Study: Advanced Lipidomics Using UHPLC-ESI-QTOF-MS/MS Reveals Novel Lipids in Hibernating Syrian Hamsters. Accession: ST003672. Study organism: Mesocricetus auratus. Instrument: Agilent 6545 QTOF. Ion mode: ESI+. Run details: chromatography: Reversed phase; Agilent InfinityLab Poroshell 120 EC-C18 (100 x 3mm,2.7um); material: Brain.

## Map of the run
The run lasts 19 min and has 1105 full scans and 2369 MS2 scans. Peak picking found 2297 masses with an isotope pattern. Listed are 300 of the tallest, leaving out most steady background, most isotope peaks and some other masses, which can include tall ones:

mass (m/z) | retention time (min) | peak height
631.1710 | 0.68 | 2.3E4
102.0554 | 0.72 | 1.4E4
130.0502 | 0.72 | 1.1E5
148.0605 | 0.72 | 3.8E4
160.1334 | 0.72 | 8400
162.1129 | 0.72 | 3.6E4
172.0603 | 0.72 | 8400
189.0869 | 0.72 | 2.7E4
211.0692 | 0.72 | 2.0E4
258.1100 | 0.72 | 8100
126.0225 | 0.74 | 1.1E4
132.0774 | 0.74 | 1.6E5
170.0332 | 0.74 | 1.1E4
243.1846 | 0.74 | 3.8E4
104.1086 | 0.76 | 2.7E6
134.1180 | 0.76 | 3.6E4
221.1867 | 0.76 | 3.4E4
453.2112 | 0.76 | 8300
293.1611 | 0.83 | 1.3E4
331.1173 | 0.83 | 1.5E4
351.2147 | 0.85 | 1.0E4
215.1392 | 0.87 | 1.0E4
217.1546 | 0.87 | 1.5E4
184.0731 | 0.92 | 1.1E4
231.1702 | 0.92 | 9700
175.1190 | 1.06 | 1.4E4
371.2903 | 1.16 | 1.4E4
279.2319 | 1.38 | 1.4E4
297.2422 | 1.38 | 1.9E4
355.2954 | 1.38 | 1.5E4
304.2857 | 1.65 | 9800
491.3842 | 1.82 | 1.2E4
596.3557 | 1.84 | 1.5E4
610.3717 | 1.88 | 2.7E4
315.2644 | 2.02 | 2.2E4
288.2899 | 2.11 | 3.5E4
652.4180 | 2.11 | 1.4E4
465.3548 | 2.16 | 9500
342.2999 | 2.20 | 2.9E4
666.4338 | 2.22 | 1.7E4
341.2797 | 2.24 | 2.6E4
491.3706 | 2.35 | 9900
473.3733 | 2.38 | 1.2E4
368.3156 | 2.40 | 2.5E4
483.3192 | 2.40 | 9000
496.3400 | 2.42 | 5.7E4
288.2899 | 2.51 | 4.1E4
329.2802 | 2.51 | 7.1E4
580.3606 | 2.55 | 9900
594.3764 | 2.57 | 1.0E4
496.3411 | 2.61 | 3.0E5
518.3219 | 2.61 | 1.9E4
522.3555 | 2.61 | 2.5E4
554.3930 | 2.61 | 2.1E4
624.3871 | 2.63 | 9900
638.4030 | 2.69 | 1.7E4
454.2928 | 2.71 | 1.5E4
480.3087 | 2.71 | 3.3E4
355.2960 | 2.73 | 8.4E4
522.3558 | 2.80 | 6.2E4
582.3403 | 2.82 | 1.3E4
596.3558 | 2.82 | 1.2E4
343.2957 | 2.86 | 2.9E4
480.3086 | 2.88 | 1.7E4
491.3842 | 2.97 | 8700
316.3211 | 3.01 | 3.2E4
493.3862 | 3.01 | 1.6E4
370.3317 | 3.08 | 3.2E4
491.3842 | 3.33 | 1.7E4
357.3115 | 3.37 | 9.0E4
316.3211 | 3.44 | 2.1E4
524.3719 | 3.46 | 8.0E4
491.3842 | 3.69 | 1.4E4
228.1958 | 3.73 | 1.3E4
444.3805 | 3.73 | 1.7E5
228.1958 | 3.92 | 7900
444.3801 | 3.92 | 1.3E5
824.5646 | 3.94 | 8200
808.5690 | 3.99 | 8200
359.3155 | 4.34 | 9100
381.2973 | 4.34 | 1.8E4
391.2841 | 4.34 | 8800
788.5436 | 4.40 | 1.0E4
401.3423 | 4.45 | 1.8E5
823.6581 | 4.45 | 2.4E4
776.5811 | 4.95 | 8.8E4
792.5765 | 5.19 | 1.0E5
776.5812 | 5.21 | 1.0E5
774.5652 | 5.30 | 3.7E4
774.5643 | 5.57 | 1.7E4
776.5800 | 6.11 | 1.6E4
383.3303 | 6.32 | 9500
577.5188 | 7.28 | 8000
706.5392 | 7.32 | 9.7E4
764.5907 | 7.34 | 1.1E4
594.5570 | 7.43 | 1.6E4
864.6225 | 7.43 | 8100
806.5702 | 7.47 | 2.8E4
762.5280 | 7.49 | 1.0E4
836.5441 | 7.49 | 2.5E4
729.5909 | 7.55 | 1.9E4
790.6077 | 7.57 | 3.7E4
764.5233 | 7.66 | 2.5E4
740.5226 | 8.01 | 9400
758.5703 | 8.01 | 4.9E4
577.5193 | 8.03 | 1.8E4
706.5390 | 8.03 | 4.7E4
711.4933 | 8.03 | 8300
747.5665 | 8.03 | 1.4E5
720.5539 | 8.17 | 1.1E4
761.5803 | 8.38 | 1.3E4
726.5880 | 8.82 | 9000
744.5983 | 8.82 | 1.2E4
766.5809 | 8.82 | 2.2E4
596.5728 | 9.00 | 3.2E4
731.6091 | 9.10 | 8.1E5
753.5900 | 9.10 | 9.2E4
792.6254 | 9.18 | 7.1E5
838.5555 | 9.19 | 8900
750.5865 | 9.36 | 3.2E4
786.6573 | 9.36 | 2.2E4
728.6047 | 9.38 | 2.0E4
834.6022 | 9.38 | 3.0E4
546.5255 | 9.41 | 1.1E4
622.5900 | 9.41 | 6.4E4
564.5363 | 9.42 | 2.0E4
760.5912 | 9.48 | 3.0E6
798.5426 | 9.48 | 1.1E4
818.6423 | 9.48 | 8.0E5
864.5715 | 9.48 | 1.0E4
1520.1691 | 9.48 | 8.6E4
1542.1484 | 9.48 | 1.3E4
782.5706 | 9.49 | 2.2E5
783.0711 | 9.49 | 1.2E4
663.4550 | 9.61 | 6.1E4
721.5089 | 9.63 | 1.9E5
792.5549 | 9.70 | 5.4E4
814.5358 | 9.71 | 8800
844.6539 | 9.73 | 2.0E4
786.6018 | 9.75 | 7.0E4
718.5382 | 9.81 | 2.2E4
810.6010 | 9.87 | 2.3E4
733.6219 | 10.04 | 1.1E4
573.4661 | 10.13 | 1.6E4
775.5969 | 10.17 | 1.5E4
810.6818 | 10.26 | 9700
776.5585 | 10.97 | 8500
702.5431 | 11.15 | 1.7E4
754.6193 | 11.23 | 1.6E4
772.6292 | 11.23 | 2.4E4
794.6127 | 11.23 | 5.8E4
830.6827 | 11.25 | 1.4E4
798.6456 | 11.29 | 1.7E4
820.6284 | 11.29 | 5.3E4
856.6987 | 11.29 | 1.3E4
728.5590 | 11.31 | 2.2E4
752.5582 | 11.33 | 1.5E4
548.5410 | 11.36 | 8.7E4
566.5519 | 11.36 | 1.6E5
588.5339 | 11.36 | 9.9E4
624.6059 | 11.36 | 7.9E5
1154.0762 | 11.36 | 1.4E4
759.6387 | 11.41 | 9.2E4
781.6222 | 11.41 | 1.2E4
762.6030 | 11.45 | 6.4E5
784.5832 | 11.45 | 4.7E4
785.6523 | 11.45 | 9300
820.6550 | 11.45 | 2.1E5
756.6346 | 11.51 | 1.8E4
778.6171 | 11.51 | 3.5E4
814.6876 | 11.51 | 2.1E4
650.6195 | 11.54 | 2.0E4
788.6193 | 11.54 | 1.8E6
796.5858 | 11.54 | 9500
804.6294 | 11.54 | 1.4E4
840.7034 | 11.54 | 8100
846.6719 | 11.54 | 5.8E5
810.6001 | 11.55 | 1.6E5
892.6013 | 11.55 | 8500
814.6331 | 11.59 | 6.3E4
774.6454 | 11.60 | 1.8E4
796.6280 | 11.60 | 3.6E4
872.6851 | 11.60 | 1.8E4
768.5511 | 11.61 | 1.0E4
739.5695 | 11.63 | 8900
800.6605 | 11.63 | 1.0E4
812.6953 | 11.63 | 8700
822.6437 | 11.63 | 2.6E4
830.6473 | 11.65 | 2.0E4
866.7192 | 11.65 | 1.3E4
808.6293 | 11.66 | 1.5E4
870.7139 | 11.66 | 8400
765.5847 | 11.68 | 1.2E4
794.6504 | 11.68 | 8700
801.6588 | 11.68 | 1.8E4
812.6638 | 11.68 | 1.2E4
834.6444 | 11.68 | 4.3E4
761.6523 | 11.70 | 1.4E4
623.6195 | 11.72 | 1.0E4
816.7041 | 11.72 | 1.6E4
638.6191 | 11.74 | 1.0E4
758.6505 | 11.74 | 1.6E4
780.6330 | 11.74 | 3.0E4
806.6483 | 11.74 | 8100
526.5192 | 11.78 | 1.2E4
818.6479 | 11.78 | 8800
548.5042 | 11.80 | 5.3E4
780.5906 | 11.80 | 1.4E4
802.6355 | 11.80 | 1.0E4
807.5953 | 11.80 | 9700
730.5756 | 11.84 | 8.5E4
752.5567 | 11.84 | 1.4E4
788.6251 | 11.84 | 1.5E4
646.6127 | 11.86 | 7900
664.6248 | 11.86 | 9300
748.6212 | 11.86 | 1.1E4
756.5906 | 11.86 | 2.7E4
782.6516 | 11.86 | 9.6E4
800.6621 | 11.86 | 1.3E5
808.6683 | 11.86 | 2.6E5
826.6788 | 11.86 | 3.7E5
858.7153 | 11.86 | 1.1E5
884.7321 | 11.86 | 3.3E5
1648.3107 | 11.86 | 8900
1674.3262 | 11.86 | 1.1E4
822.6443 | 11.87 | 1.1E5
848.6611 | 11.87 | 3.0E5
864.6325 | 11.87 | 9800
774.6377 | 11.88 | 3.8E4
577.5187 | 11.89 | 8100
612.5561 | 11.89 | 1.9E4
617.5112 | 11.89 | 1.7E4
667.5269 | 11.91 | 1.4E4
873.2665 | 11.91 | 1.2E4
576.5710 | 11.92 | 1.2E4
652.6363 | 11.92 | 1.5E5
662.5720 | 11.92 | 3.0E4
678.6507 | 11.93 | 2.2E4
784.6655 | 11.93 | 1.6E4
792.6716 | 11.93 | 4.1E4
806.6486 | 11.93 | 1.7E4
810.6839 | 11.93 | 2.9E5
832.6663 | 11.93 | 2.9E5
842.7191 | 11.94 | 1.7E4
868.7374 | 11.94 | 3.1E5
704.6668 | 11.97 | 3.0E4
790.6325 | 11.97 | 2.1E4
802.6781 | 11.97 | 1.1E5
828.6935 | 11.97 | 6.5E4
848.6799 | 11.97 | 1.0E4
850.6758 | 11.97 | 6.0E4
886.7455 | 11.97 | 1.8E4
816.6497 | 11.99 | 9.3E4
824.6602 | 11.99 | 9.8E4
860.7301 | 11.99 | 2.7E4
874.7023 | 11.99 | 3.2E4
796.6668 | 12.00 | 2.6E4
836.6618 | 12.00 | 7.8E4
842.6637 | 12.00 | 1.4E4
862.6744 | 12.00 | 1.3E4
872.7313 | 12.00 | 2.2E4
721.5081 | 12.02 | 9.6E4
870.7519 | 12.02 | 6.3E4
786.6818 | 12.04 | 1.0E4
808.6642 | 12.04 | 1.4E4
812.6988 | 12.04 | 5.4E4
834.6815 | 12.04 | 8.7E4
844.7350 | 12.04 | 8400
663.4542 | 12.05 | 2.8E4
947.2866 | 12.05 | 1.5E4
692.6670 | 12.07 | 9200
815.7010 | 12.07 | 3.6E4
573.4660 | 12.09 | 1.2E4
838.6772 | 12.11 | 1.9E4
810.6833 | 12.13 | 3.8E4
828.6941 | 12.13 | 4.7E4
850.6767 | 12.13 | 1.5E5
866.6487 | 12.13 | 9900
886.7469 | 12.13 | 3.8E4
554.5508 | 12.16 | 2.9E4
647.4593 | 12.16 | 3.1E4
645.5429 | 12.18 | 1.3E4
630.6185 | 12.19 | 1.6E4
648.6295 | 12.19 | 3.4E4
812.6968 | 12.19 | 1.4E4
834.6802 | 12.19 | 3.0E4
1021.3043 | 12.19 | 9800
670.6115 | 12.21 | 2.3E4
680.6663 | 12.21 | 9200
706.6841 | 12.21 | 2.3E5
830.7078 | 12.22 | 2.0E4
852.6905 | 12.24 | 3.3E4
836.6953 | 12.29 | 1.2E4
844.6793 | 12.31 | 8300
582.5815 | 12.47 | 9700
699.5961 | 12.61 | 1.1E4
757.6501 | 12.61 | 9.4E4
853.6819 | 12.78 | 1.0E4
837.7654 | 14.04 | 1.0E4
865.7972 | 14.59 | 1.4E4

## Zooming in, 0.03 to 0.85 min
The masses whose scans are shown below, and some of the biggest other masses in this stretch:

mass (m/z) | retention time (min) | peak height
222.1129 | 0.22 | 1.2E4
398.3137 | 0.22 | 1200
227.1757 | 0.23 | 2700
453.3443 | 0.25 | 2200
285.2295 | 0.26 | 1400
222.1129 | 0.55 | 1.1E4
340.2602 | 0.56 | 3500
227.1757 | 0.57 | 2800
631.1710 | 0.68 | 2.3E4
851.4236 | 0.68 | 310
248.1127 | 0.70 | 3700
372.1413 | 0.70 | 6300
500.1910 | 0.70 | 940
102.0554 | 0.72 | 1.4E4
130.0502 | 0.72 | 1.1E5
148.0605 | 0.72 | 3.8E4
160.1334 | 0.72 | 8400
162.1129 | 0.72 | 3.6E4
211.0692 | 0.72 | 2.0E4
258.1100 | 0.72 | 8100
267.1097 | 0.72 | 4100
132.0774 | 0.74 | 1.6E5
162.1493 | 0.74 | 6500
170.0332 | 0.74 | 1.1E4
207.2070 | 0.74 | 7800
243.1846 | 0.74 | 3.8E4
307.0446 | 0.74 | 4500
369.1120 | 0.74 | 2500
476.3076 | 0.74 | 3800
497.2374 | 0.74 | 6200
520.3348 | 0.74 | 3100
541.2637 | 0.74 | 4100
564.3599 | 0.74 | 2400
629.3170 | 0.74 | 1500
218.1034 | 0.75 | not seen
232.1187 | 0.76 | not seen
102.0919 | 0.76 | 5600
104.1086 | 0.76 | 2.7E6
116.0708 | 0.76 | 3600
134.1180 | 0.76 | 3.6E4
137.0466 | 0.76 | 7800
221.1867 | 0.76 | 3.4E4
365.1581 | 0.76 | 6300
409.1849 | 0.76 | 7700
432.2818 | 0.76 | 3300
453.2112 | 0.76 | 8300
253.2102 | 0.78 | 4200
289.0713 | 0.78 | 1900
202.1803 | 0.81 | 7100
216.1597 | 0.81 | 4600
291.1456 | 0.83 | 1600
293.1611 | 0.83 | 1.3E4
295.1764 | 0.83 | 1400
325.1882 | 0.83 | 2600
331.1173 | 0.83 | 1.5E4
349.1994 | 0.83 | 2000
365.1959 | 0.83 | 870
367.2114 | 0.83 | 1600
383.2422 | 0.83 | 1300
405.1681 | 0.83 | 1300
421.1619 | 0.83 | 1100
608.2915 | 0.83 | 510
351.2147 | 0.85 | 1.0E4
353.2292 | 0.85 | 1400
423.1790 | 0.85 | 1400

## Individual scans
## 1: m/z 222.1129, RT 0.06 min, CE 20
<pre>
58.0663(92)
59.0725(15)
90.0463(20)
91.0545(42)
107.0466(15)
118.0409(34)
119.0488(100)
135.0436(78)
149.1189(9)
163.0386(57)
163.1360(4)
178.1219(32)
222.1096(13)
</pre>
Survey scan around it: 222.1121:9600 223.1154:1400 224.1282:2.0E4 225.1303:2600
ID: The ion is C12H16NO3+.
Peak assignments: 222.1096: C12H16NO3+ (precursor); 178.1219: C11H16NO+ (loss of CO2); 163.0386: C9H7O3+ (loss of C3H9N); 135.0436: C8H7O2+ (loss of C4H9NO); 119.0488: C8H7O+; 118.0409: C8H6O+•; 91.0545: C7H7+; 90.0463: C7H6+•

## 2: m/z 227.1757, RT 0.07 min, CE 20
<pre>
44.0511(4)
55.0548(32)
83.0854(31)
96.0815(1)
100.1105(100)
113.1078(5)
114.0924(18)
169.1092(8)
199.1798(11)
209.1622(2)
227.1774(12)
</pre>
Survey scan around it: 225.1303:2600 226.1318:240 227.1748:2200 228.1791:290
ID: The ion is C12H23N2O2+.

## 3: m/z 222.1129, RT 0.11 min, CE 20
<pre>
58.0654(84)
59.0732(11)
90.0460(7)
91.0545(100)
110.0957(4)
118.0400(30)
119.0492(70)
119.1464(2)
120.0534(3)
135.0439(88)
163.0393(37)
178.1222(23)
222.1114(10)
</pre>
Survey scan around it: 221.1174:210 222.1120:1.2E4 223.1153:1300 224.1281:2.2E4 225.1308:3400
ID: The ion is C12H16NO3+.
Peak assignments: 222.1114: C12H16NO3+ (precursor); 178.1222: C11H16NO+ (loss of CO2); 163.0393: C9H7O3+ (loss of C3H9N); 135.0439: C8H7O2+ (loss of C4H9NO); 119.0492: C8H7O+; 110.0957: C7H12N+; 91.0545: C7H7+; 58.0654: C3H8N+

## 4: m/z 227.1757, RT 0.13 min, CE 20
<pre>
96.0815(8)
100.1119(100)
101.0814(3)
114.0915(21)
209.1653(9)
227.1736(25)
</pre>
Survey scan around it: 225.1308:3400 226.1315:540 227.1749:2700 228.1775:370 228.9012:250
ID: The ion is C12H23N2O2+.
Peak assignments: 227.1736: C12H23N2O2+ (precursor); 209.1653: C12H21N2O+ (loss of H2O); 114.0915: C6H12NO+; 100.1119: C6H14N+; 96.0815: C6H10N+

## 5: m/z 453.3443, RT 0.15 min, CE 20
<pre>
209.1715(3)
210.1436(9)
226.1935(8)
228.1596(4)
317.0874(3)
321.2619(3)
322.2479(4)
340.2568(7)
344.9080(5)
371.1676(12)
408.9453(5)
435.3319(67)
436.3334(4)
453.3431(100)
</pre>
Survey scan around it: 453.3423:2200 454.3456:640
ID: Precursor loses H2O to 435.3319. Ranked ion formulas (unconfirmed): C24H45N4O4+ 0.24.

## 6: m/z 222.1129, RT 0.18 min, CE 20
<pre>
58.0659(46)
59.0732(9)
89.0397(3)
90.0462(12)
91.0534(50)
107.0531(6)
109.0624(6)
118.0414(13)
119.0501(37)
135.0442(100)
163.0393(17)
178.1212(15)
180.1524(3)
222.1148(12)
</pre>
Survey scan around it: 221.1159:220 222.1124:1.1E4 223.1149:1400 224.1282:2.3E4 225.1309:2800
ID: The ion is C12H16NO3+.
Peak assignments: 222.1148: C12H16NO3+ (precursor); 163.0393: C9H7O3+ (loss of C3H9N); 135.0442: C8H7O2+ (loss of C4H9NO); 118.0414: C8H6O+•; 91.0534: C7H7+; 90.0462: C7H6+•; 58.0659: C3H8N+

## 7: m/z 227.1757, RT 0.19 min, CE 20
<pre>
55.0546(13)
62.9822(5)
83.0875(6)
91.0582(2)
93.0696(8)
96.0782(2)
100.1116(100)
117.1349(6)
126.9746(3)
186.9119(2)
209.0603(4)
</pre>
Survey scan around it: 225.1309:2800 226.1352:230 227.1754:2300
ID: The ion is C12H23N2O2+.
Candidates for C12H22N2O2 [M+H]+, with the chance of each: 1,8-diazacyclotetradecane-2,7-dione, O=C1CCCCC(=O)NCCCCCCN1: 0.27; other: 0.73
Peak assignments: 100.1116: C6H14N+; 93.0696: C7H9+; 55.0546: C4H7+

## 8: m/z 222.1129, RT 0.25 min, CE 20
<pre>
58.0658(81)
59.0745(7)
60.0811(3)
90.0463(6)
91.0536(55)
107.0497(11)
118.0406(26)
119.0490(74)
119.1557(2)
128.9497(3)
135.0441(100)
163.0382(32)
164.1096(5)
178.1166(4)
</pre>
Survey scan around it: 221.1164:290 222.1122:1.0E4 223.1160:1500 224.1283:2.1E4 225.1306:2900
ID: The ion is C12H16NO3+.
Peak assignments: 163.0382: C9H7O3+ (loss of C3H9N); 135.0441: C8H7O2+ (loss of C4H9NO); 119.0490: C8H7O+; 118.0406: C8H6O+•; 107.0497: C7H7O+; 91.0536: C7H7+; 58.0658: C3H8N+

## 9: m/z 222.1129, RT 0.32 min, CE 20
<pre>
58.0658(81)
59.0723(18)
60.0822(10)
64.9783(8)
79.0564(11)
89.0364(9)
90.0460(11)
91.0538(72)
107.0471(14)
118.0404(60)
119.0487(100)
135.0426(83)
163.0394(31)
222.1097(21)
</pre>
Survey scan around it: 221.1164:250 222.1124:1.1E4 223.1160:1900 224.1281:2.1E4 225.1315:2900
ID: The ion is C12H16NO3+.
Peak assignments: 222.1097: C12H16NO3+ (precursor); 163.0394: C9H7O3+ (loss of C3H9N); 119.0487: C8H7O+; 118.0404: C8H6O+•; 91.0538: C7H7+; 90.0460: C7H6+•; 58.0658: C3H8N+

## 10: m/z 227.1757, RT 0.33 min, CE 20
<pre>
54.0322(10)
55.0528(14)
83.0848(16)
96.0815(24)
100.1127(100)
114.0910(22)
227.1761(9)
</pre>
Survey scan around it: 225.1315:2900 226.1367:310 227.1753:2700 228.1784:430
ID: The ion is C12H23N2O2+.
Candidates for C12H22N2O2 [M+H]+, with the chance of each: 1,8-diazacyclotetradecane-2,7-dione, O=C1CCCCC(=O)NCCCCCCN1: 0.26; other: 0.74
Peak assignments: 227.1761: C12H23N2O2+ (precursor); 114.0910: C6H12NO+; 100.1127: C6H14N+; 96.0815: C6H10N+; 83.0848: C6H11+

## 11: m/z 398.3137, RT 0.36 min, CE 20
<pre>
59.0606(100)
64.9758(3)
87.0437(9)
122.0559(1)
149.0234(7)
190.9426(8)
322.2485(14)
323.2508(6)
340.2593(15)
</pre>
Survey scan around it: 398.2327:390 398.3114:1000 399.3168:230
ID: Ranked ion formulas (unconfirmed): C20H40N5O3+ 0.82. If right, neutral C20H39N5O3, [M+H]+. Under C20H40N5O3+: assigned ions: 340.2593 C18H34N3O3+, 322.2485 C18H32N3O2+, 149.0234 C8H5O3+, 87.0437 C4H7O2+, 59.0606 C2H7N2+.

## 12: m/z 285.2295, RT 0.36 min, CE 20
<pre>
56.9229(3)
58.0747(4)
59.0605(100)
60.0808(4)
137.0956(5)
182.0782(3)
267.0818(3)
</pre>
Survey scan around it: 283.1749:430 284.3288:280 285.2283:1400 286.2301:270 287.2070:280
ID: Ranked ion formulas (unconfirmed): C14H29N4O2+ 0.63. If right, neutral C14H28N4O2, [M+H]+. Under C14H29N4O2+: peaks explained: 137.0956 C9H13O+, 60.0808 C3H10N+, 59.0605 C2H7N2+.

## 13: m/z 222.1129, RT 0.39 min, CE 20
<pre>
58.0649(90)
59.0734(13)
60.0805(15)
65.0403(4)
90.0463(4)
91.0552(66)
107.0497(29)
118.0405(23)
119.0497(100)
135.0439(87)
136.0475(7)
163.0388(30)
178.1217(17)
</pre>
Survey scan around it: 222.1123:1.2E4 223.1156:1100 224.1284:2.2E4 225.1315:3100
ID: The ion is C12H16NO3+.
Peak assignments: 178.1217: C11H16NO+ (loss of CO2); 163.0388: C9H7O3+ (loss of C3H9N); 135.0439: C8H7O2+ (loss of C4H9NO); 119.0497: C8H7O+; 118.0405: C8H6O+•; 107.0497: C7H7O+; 60.0805: C3H10N+; 58.0649: C3H8N+

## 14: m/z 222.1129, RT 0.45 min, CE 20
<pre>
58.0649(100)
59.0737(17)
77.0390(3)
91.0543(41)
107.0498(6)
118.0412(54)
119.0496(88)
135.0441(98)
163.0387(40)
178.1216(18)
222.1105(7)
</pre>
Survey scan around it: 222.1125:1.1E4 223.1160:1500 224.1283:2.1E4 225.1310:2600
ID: C12H16NO3+; most likely C12H16NO3 as [M]+. No structure assigned.
Candidates for C12H16NO3 [M]+, with the chance of each: C[N+](C)(C)CC(=O)c1ccc(C(=O)O)cc1 (in silico): 0.10; C[N+](C)(C)Cc1ccc(C(=O)C(=O)O)cc1 (in silico): 0.05; other: 0.85
Peak assignments: 222.1105: C12H16NO3+ (precursor); 178.1216: C11H16NO+ (loss of CO2); 163.0387: C9H7O3+ (loss of C3H9N); 135.0441: C8H7O2+ (loss of C4H9NO); 119.0496: C8H7O+; 118.0412: C8H6O+•; 107.0498: C7H7O+; 91.0543: C7H7+; 58.0649: C3H8N+

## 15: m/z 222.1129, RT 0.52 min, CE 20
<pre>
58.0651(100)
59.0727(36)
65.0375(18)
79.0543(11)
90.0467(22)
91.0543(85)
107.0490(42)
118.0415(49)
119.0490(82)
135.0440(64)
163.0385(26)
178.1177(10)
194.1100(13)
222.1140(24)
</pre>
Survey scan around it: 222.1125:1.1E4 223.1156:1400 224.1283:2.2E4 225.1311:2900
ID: The ion is C12H16NO3+.
Peak assignments: 222.1140: C12H16NO3+ (precursor); 163.0385: C9H7O3+ (loss of C3H9N); 135.0440: C8H7O2+ (loss of C4H9NO); 119.0490: C8H7O+; 118.0415: C8H6O+•; 107.0490: C7H7O+; 91.0543: C7H7+; 90.0467: C7H6+•; 79.0543: C6H7+; 58.0651: C3H8N+

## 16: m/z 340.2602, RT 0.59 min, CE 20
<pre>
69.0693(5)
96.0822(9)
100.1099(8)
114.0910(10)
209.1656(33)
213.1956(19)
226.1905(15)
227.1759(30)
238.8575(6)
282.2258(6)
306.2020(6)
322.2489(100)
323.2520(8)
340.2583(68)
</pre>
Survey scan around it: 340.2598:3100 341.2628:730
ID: C18H34N3O3+; most likely C18H33N3O3 as [M+H]+. No structure assigned.
Candidates for C18H33N3O3 [M+H]+, with the chance of each: O=C1CCCCCNC(=O)CCCCCNC(=O)CCCCCN1: 0.20; O=C1CCCCCNC(=O)CCCCC(=O)NCCCCCCN1 (in silico): 0.15; other: 0.65
Peak assignments: 340.2583: C18H34N3O3+ (precursor); 322.2489: C18H32N3O2+ (loss of H2O); 227.1759: C12H23N2O2+; 226.1905: C12H24N3O+; 213.1956: C12H25N2O+; 209.1656: C12H21N2O+; 114.0910: C6H12NO+; 69.0693: C5H9+

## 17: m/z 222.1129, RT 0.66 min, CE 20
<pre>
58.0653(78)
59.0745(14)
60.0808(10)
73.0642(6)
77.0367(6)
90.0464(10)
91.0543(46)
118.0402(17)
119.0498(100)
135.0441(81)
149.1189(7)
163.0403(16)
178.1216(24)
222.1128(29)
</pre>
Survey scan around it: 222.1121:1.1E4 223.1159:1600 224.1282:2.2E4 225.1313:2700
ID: The ion is C12H16NO3+.
Peak assignments: 222.1128: C12H16NO3+ (precursor); 178.1216: C11H16NO+ (loss of CO2); 135.0441: C8H7O2+ (loss of C4H9NO); 119.0498: C8H7O+; 118.0402: C8H6O+•; 91.0543: C7H7+; 90.0464: C7H6+•; 73.0642: C4H9O+; 60.0808: C3H10N+; 58.0653: C3H8N+

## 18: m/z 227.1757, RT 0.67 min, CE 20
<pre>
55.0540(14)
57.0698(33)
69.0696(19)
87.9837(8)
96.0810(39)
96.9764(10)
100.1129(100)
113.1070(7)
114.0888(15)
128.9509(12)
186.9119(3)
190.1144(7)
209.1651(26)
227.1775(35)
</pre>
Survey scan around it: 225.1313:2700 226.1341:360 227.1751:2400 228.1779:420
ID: The ion is C12H23N2O2+.
Peak assignments: 227.1775: C12H23N2O2+ (precursor); 209.1651: C12H21N2O+ (loss of H2O); 113.1070: C6H13N2+; 100.1129: C6H14N+; 96.0810: C6H10N+; 69.0696: C5H9+; 57.0698: C4H9+; 55.0540: C4H7+

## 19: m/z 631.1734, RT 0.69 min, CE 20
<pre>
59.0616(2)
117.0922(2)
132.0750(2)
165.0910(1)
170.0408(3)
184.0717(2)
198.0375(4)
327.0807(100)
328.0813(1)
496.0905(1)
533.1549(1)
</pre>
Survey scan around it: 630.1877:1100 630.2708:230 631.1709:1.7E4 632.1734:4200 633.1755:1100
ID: The ion is C22H32N4NaO16+.
Peak assignments: 327.0807: C11H16N2NaO8+

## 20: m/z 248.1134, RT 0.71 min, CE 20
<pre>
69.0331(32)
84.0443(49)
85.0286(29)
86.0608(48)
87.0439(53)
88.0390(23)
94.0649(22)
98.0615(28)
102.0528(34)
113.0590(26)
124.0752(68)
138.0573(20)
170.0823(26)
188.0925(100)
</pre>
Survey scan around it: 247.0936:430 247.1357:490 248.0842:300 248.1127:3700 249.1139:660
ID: The ion is C10H18NO6+.
Peak assignments: 188.0925: C8H14NO4+ (loss of C2H4O2); 124.0752: C7H10NO+; 113.0590: C6H9O2+; 94.0649: C6H8N+; 88.0390: C3H6NO2+; 87.0439: C4H7O2+; 86.0608: C4H8NO+; 85.0286: C4H5O2+; 84.0443: C4H6NO+; 69.0331: C4H5O+

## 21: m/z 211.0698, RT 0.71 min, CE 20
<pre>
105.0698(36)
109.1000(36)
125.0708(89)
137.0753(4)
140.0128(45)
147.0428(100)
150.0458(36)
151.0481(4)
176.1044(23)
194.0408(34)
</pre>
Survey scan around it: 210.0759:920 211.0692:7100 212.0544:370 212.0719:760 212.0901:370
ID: Fragments with one fitting formula: 125.0708 C6H9N2O+.

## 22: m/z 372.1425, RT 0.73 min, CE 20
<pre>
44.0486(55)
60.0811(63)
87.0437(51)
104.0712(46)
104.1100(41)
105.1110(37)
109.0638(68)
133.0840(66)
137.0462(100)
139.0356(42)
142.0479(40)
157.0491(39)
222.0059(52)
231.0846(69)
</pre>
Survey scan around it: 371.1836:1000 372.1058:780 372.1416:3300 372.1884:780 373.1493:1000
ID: Fragments with one fitting formula: 104.0712 C4H10NO2+, 87.0437 C4H7O2+, 60.0811 C3H10N+.

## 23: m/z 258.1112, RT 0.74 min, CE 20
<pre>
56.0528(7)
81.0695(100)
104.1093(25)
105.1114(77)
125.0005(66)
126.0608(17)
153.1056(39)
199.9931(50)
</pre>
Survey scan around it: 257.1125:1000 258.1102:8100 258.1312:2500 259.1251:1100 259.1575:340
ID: Best ion formula, uncertain: C8H21NO6P+. Much of the strong signal is not assigned to this ion.

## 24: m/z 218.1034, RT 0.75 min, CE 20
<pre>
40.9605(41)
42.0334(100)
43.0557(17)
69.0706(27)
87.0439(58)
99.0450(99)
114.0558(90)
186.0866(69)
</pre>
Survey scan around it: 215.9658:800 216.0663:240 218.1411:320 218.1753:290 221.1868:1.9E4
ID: Fragments with one fitting formula: 87.0439 C4H7O2+, 42.0334 C2H4N+.

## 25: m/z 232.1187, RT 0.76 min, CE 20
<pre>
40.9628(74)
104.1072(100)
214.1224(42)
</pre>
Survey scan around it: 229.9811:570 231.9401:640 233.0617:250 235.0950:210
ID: Best ion formula, uncertain: C10H18NO5+. Much of the strong signal is not assigned to this ion.

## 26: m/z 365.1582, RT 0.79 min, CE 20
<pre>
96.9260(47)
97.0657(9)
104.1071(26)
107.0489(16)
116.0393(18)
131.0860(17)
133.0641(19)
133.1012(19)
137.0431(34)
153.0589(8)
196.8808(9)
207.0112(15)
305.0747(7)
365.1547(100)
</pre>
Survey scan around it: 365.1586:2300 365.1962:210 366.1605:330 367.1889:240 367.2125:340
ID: Fragments with one fitting formula: 133.1012 C10H13+, 131.0860 C10H11+, 107.0489 C7H7O+, 104.1071 C5H14NO+.

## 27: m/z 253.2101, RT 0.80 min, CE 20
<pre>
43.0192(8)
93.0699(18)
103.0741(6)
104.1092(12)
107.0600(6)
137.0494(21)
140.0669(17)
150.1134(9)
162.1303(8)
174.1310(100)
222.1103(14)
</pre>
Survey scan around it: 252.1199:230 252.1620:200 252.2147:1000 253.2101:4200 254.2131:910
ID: Unassigned.

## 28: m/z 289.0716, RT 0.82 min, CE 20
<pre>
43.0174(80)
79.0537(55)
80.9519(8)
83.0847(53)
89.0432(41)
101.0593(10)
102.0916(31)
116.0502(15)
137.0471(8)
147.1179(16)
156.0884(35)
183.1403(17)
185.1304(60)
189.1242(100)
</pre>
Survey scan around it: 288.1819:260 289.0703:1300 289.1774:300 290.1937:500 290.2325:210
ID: Fragments with one fitting formula: 102.0916 C5H12NO+, 79.0537 C6H7+, 43.0174 C2H3O+.

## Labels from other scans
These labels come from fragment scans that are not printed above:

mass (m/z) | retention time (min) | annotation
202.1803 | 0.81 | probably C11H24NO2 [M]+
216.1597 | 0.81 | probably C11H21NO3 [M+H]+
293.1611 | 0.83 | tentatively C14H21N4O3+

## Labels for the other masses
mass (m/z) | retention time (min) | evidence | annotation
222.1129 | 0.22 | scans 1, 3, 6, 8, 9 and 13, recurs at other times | C12H16NO3+ (perhaps background, or a peak's tail)
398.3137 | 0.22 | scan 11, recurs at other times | no label (perhaps background, or a peak's tail)
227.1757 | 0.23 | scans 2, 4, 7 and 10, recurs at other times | probably C12H23N2O2+ (perhaps background, or a peak's tail)
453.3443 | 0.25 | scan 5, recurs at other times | no label (perhaps background, or a peak's tail)
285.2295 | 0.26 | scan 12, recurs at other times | no label (perhaps background, or a peak's tail)
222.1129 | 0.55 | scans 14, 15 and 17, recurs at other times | probably C12H16NO3 [M]+ (perhaps background, or a peak's tail)
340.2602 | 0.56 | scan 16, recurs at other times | probably C18H33N3O3 [M+H]+ (perhaps background, or a peak's tail)
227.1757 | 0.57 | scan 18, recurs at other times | C12H23N2O2+ (perhaps background, or a peak's tail)
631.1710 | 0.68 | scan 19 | C22H32N4NaO16+
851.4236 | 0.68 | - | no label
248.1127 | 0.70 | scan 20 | C10H18NO6+
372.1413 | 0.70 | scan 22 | no label
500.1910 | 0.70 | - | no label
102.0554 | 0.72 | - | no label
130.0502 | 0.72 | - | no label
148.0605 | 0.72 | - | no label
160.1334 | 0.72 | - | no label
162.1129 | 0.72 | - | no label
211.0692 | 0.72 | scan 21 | no label
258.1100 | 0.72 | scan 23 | tentatively C8H21NO6P+ (the spectrum may be mixed)
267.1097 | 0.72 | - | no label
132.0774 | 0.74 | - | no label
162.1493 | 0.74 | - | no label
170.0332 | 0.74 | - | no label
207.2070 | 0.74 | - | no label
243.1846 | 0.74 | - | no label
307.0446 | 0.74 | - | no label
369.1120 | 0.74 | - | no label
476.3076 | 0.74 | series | likely an ethoxylated polymer, in a series 44.026 Da apart in neutral mass
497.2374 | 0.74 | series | likely an ethoxylated polymer, in a series 44.026 Da apart in neutral mass
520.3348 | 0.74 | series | likely an ethoxylated polymer, in a series 44.026 Da apart in neutral mass
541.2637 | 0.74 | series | likely an ethoxylated polymer, in a series 44.026 Da apart in neutral mass
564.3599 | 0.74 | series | likely an ethoxylated polymer, in a series 44.026 Da apart in neutral mass
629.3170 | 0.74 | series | likely an ethoxylated polymer, in a series 44.026 Da apart in neutral mass
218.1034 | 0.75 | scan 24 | no label
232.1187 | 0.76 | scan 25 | tentatively C10H18NO5+ (the spectrum may be mixed) (not in the survey scan, so doubtful)
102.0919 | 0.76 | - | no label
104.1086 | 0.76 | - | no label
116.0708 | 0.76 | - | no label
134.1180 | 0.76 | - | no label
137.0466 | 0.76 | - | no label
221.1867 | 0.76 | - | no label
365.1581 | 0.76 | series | likely an ethoxylated polymer, in a series 44.026 Da apart in neutral mass
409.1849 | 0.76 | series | likely an ethoxylated polymer, in a series 44.026 Da apart in neutral mass
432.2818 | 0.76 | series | likely an ethoxylated polymer, in a series 44.026 Da apart in neutral mass
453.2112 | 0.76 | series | likely an ethoxylated polymer, in a series 44.026 Da apart in neutral mass
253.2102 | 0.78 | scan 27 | no label
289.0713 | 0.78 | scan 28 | no label
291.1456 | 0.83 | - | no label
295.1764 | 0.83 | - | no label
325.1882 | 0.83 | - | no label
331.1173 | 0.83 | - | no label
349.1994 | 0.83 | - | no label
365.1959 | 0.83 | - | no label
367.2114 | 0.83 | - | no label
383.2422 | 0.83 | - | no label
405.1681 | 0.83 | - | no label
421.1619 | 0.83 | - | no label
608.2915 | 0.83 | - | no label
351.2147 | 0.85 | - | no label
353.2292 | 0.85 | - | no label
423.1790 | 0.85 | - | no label